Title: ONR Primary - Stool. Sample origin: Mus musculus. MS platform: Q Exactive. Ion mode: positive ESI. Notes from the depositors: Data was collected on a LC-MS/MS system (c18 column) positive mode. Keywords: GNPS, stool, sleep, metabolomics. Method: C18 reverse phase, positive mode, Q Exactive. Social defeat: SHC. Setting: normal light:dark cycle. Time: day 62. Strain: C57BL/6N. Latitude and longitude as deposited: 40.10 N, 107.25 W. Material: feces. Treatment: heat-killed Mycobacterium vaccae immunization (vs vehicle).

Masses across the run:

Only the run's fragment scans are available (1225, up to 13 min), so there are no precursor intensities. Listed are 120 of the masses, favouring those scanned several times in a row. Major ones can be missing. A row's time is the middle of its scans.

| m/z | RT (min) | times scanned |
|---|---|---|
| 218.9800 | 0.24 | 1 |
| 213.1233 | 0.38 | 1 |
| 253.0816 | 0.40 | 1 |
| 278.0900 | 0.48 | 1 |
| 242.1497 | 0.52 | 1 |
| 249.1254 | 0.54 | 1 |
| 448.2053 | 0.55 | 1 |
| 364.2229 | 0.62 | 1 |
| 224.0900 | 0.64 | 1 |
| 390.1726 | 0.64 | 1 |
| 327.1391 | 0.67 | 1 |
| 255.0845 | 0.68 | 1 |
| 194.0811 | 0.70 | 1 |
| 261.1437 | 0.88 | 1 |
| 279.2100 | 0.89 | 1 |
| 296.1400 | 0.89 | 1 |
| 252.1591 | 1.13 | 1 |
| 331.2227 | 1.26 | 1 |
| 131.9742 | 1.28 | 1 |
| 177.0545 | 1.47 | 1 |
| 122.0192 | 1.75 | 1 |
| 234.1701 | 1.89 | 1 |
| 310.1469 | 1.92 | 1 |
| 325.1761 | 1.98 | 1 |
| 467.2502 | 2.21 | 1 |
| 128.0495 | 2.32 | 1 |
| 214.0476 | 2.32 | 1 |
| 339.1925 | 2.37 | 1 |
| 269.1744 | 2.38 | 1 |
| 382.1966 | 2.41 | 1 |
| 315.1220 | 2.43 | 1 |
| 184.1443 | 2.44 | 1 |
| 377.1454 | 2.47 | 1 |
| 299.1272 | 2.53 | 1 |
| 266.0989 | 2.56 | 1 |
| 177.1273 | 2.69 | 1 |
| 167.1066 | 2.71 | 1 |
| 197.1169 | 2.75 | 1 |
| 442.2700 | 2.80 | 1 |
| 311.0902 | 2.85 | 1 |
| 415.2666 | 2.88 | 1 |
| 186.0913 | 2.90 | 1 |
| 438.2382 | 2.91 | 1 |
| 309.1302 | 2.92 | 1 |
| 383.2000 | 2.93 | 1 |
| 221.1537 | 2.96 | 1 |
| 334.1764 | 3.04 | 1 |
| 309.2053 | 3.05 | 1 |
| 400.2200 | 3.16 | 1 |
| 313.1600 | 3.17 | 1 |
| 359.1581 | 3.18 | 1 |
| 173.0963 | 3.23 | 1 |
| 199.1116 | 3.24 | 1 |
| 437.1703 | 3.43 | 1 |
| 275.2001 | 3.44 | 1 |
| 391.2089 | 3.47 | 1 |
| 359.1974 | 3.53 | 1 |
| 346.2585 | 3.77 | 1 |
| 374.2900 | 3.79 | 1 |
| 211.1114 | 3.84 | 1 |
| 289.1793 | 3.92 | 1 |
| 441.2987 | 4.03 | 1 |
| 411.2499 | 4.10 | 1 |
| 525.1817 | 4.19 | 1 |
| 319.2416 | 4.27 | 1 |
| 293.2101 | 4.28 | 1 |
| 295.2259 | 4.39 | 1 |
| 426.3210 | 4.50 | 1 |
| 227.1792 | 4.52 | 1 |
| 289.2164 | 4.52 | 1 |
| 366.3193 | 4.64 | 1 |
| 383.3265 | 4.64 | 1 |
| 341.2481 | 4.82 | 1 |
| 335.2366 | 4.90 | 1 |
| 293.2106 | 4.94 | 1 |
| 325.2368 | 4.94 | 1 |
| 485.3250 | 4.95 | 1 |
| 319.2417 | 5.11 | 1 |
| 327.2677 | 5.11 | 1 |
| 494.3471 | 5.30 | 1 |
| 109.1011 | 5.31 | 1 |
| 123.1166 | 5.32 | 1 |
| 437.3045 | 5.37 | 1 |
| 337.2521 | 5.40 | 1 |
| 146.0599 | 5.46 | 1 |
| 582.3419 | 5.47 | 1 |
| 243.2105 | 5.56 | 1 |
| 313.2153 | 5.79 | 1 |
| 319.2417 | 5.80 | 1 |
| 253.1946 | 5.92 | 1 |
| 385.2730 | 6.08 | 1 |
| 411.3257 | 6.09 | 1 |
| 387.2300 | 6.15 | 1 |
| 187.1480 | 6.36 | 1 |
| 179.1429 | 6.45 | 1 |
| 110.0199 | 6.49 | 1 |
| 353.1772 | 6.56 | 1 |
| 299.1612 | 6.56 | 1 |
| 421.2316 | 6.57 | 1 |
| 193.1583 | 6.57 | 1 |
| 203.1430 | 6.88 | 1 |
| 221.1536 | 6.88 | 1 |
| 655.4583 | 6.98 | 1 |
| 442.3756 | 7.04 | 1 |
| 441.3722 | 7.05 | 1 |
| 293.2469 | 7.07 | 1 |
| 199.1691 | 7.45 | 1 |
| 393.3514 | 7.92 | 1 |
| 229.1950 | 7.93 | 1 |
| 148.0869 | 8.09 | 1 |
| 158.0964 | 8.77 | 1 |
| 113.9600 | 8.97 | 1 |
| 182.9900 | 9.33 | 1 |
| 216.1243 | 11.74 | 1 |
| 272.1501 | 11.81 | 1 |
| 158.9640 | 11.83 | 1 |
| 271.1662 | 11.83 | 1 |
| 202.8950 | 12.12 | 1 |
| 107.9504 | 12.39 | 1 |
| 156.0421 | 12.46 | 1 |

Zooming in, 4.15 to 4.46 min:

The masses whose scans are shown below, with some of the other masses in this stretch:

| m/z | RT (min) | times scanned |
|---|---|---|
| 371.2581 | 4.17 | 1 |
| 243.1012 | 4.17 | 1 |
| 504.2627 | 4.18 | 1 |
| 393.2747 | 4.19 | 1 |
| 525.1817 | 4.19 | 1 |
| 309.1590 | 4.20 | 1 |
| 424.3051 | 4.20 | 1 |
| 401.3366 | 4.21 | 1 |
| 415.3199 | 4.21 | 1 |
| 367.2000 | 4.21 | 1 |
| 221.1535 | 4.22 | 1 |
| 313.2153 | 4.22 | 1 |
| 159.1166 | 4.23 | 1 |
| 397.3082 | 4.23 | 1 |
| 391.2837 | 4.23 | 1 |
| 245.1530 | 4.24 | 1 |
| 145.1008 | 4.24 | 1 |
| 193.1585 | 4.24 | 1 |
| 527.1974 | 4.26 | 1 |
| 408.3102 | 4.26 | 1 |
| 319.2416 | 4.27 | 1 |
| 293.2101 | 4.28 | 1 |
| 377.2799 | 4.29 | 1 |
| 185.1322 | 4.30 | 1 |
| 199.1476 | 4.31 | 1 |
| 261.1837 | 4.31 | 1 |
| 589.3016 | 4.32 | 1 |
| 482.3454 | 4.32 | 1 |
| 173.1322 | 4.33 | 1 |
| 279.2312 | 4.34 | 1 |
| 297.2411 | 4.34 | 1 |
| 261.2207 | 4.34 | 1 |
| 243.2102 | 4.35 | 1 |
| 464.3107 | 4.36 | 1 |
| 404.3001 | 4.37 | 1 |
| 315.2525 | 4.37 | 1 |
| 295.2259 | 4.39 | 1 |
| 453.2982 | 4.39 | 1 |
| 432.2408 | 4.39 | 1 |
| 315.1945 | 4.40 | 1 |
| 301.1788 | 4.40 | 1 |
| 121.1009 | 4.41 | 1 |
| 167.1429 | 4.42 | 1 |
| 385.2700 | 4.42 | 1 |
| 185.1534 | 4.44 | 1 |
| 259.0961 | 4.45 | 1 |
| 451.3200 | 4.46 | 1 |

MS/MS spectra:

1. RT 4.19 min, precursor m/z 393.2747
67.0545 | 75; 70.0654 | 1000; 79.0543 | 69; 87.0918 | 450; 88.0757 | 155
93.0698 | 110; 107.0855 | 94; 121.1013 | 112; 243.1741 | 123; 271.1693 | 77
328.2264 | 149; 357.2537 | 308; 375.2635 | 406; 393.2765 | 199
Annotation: Likely formula C22H36N2O4 ([M+H]+, ion C22H37N2O4+). Confidence 0.85.

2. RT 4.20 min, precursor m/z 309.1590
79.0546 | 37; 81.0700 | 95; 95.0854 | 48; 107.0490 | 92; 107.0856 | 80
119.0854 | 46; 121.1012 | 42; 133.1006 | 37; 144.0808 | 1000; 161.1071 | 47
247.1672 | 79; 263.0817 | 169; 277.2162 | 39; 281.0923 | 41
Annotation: Likely formula C19H20N2O2 ([M+H]+, ion C19H21N2O2+). Confidence 0.93.
Structure candidates for C19H20N2O2 [M+H]+, most likely first:
- 3-(4-hydroxyphenyl)-N-[2-(1H-indol-3-yl)ethyl]propanamide, O=C(CCc1ccc(O)cc1)NCCc1c[nH]c2ccccc12 (in silico) (0.17)
- something else (0.83)

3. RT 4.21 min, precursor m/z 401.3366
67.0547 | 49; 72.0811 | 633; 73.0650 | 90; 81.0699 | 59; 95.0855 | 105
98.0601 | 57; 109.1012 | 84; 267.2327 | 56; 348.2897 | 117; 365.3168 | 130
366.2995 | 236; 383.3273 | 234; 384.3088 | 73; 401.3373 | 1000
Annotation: Likely formula C22H44N2O4 ([M+H]+, ion C22H45N2O4+). Confidence 0.97.

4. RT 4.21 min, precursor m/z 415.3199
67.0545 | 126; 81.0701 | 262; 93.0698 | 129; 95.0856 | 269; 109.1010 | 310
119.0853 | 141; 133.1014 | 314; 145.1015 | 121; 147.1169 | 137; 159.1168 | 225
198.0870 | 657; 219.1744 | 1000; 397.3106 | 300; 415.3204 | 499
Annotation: The ion is C27H43O3+. Confidence 1.00.

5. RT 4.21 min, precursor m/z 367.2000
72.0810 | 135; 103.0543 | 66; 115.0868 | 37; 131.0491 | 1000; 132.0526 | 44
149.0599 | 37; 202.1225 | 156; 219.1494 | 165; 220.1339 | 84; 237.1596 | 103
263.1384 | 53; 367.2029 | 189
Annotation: Likely formula C22H26N2O3 ([M+H]+, ion C22H27N2O3+). Confidence 0.89.
Structure candidates for C22H26N2O3 [M+H]+, most likely first:
- O=C(C=Cc1ccccc1)NCCCCNC(=O)CCc1ccc(O)cc1 (in silico) (0.13)
- O=C(C=Cc1ccccc1)NCCCCNC(=O)C(O)Cc1ccccc1 (in silico) (0.05)
- something else (0.82)

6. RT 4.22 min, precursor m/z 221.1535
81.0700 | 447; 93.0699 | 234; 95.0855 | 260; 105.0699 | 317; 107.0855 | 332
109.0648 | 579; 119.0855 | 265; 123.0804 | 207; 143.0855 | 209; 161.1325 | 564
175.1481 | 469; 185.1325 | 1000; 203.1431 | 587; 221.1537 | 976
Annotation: The ion is C14H21O2+. Confidence 0.99.

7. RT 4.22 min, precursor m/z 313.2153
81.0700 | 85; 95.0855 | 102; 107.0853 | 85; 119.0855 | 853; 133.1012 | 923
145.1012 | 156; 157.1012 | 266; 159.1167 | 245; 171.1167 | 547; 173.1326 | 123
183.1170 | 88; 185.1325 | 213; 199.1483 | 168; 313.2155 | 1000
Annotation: Best ion formula, uncertain: C21H29O2+. Confidence 0.81.

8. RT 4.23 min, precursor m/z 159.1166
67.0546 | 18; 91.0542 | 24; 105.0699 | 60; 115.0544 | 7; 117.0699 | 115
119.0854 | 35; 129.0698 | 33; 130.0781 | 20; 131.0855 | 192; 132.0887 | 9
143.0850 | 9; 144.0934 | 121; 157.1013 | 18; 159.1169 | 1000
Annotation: The ion is C12H15+. Confidence 1.00.

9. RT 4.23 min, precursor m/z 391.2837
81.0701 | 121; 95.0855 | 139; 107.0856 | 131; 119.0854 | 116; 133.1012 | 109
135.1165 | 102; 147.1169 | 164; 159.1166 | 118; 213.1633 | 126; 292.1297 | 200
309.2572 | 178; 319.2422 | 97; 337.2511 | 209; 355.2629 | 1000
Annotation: The ion is C24H39O4+. Confidence 1.00. Likely class: Steroids and steroid derivatives.

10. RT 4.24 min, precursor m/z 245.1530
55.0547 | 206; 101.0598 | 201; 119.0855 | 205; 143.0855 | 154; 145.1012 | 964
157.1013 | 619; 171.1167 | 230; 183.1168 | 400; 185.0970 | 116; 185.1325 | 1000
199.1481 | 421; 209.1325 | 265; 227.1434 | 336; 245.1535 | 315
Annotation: The ion is C16H21O2+. Confidence 0.99.

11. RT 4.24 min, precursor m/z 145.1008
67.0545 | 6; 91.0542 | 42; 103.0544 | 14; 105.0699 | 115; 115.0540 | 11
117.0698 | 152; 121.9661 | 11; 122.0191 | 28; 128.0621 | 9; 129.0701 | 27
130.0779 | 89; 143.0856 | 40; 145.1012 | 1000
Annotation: The ion is C11H13+. Confidence 1.00.

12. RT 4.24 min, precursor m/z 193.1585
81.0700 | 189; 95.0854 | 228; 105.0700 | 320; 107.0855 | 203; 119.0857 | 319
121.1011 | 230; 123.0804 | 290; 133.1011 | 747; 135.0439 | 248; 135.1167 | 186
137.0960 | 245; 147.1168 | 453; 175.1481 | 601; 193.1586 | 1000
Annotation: The ion is C13H21O+. Confidence 0.99.

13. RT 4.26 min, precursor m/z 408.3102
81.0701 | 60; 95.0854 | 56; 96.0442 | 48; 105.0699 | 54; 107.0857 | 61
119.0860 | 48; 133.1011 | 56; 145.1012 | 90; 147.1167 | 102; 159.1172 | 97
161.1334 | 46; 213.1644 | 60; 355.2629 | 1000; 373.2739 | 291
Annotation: The ion is C24H42NO4+. Confidence 1.00.
Structure candidates for C24H38O4 [M+NH4]+, most likely first:
- Apocholic acid, CC(CCC(=O)O)C1CCC2=C3CCC4CC(O)CCC4(C)C3CC(O)C21C (0.37)
- 7alpha-hydroxy-3-oxo-5beta-cholan-24-oate, CC(CCC(=O)O)C1CCC2C3C(O)CC4CC(=O)CCC4(C)C3CCC12C (0.07)
- something else (0.56)

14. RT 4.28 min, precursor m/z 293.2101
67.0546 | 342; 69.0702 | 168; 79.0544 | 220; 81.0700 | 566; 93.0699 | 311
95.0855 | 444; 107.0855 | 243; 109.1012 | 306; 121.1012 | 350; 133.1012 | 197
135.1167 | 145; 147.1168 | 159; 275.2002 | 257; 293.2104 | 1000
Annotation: The ion is C18H29O3+. Confidence 1.00.

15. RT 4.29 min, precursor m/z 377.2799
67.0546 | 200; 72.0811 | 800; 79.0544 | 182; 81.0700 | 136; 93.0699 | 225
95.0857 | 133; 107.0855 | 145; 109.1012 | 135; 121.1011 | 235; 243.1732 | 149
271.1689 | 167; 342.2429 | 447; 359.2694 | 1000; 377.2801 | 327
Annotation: Likely formula C22H36N2O3 ([M+H]+, ion C22H37N2O3+). Confidence 0.95.

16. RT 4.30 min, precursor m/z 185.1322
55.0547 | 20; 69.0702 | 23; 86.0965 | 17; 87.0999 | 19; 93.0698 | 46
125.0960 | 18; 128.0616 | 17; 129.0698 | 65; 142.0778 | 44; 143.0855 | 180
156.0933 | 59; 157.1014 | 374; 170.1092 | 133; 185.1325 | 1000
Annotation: The ion is C14H17+. Confidence 1.00.

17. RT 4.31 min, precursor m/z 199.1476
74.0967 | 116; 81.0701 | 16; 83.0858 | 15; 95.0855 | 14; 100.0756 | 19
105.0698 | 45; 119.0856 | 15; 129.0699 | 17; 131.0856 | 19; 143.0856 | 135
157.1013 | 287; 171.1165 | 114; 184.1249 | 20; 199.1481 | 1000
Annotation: The ion is C15H19+. Confidence 1.00.

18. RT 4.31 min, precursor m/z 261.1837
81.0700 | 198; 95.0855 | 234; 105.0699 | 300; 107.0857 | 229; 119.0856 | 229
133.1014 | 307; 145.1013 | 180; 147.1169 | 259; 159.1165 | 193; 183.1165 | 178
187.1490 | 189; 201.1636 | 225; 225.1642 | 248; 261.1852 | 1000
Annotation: The ion is C17H25O2+. Confidence 1.00.

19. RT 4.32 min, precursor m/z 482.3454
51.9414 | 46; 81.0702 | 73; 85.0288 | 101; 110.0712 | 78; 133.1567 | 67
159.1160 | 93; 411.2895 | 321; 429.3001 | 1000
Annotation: Likely formula C27H44O6 ([M+NH4]+, ion C27H48NO6+). Confidence 0.93. Likely class: Steroids and steroid derivatives.
Structure candidates for C27H44O6 [M+NH4]+, most likely first:
- Ecdysone, CC(C(O)CCC(C)(C)O)C1CCC2(O)C3=CC(=O)C4CC(O)C(O)CC4(C)C3CCC12C (0.13)
- CC(=CCCC(C)C1CCC2C3C(O)C(O)C4CC(O)CCC4(C)C3CC(O)C12C)C(=O)O (0.04)
- CC(CCCC(C)C1CCC2C3C(CCC12C)C1(C)CCC(O)(O)CC1=CC3(O)O)C(=O)O (0.03)
- something else (0.80)

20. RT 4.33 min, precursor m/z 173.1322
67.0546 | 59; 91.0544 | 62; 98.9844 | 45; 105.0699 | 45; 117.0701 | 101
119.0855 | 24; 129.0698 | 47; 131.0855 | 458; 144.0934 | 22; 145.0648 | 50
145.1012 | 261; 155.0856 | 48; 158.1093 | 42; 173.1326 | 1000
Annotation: The ion is C13H17+. Confidence 1.00.
Structure candidates, most likely first:
- 1,1,6-Trimethyl-1,2-dihydronaphthalene, Cc1ccc2c(c1)C=CCC2(C)C as [M+H]+ (0.19)
- 4,6,7-trimethyl-1,2,3,4-tetrahydronaphthalen-1-ol, Cc1cc2c(cc1C)C(O)CCC2C as [M+H-H2O]+ (0.09)
- 2,2,4,7-tetramethyl-1,3-dihydroinden-1-ol, Cc1ccc(C)c2c1CC(C)(C)C2O as [M+H-H2O]+ (0.05)
- something else (0.67)

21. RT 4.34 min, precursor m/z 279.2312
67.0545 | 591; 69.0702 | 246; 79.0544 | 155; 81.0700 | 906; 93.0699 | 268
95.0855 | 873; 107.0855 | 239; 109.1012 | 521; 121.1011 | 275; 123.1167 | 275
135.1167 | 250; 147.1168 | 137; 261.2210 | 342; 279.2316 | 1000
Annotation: The ion is C18H31O2+. Confidence 1.00.

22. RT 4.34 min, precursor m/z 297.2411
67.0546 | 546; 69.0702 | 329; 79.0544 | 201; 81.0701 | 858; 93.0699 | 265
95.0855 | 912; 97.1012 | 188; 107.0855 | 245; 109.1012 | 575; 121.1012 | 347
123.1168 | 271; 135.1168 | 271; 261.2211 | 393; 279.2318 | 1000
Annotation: The ion is C18H33O3+. Confidence 1.00.

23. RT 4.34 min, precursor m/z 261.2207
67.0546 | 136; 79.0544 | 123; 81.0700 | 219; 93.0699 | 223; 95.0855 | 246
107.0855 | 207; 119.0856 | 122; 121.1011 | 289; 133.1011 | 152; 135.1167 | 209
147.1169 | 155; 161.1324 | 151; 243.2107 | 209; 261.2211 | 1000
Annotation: The ion is C18H29O+. Confidence 1.00.

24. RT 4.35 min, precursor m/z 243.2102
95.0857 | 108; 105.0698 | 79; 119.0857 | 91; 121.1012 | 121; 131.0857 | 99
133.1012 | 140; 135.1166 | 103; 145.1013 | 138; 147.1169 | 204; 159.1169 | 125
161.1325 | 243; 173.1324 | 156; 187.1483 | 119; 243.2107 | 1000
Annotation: The ion is C18H27+. Confidence 1.00.

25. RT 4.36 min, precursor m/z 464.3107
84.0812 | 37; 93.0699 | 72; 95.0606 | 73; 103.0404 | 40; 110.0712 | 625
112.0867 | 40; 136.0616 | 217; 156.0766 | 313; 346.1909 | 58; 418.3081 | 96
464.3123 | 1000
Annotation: The ion is C25H42N3O5+. Confidence 0.98.

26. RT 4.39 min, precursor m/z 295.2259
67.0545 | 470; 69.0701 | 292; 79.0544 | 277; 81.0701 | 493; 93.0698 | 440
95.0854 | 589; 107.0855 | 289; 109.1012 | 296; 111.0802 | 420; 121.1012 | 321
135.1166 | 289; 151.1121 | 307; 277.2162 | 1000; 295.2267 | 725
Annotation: The ion is C18H31O3+. Confidence 1.00.

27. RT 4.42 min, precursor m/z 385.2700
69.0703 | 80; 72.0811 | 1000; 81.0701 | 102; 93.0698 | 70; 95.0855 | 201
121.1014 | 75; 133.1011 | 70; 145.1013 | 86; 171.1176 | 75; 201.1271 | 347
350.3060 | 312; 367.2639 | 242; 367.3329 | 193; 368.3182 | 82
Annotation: Small ions: 145.1013 C11H13+, 95.0855 C7H11+, 81.0701 C6H9+, 72.0811 C4H10N+, 69.0703 C5H9+. No confident formula. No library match.

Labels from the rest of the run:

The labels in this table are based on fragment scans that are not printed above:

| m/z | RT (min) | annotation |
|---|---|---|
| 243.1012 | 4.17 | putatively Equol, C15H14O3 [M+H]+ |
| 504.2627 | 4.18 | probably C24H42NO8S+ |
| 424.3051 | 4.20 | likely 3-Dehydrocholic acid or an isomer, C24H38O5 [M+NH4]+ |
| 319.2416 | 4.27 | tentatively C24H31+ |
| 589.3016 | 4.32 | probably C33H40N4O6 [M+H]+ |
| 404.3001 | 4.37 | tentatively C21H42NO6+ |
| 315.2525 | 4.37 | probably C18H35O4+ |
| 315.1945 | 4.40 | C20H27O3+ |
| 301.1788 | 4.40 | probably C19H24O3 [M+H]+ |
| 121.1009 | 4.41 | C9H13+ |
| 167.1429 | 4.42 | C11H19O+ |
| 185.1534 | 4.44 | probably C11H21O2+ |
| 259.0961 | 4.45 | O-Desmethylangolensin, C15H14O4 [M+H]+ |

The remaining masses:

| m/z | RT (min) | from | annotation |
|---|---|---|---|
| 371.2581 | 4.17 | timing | probably [M+H-2H2O]+ of the molecule that gives 424.3051 (likely 3-Dehydrocholic acid or an isomer) |
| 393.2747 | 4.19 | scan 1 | probably C22H36N2O4 [M+H]+ |
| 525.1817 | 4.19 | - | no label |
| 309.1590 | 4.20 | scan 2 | probably C19H20N2O2 [M+H]+ |
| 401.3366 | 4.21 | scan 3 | probably C22H44N2O4 [M+H]+ |
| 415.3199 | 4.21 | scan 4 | C27H43O3+ |
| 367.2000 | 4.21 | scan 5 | probably C22H26N2O3 [M+H]+ |
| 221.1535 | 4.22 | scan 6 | C14H21O2+ |
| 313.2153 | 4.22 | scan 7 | tentatively C21H29O2+ |
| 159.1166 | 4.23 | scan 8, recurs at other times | C12H15+ (perhaps background, or a peak's tail) |
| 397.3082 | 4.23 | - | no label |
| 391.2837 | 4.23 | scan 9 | C24H39O4+ |
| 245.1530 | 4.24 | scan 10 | C16H21O2+ |
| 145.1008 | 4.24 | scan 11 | C11H13+ |
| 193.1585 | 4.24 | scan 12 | C13H21O+ |
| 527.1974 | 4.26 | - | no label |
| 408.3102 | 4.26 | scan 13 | C24H42NO4+ |
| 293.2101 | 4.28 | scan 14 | C18H29O3+ |
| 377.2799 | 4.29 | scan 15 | probably C22H36N2O3 [M+H]+ |
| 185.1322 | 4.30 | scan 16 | C14H17+ |
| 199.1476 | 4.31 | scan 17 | C15H19+ |
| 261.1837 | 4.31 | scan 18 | C17H25O2+ |
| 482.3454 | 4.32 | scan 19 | probably C27H44O6 [M+NH4]+ |
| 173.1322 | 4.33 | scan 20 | C13H17+ |
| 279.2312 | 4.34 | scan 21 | C18H31O2+ |
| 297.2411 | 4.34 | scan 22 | C18H33O3+ |
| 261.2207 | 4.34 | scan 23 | C18H29O+ |
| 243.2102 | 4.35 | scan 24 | C18H27+ |
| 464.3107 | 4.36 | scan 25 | C25H42N3O5+ |
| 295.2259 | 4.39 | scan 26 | C18H31O3+ |
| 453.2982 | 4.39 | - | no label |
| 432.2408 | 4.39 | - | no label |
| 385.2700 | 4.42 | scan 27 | no label |
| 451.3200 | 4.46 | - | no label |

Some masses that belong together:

- At 4.20 min, 2 masses probably come from one molecule, likely 3-Dehydrocholic acid or an isomer (C24H38O5): 424.3051 [M+NH4]+ and 371.2581 [M+H-2H2O]+.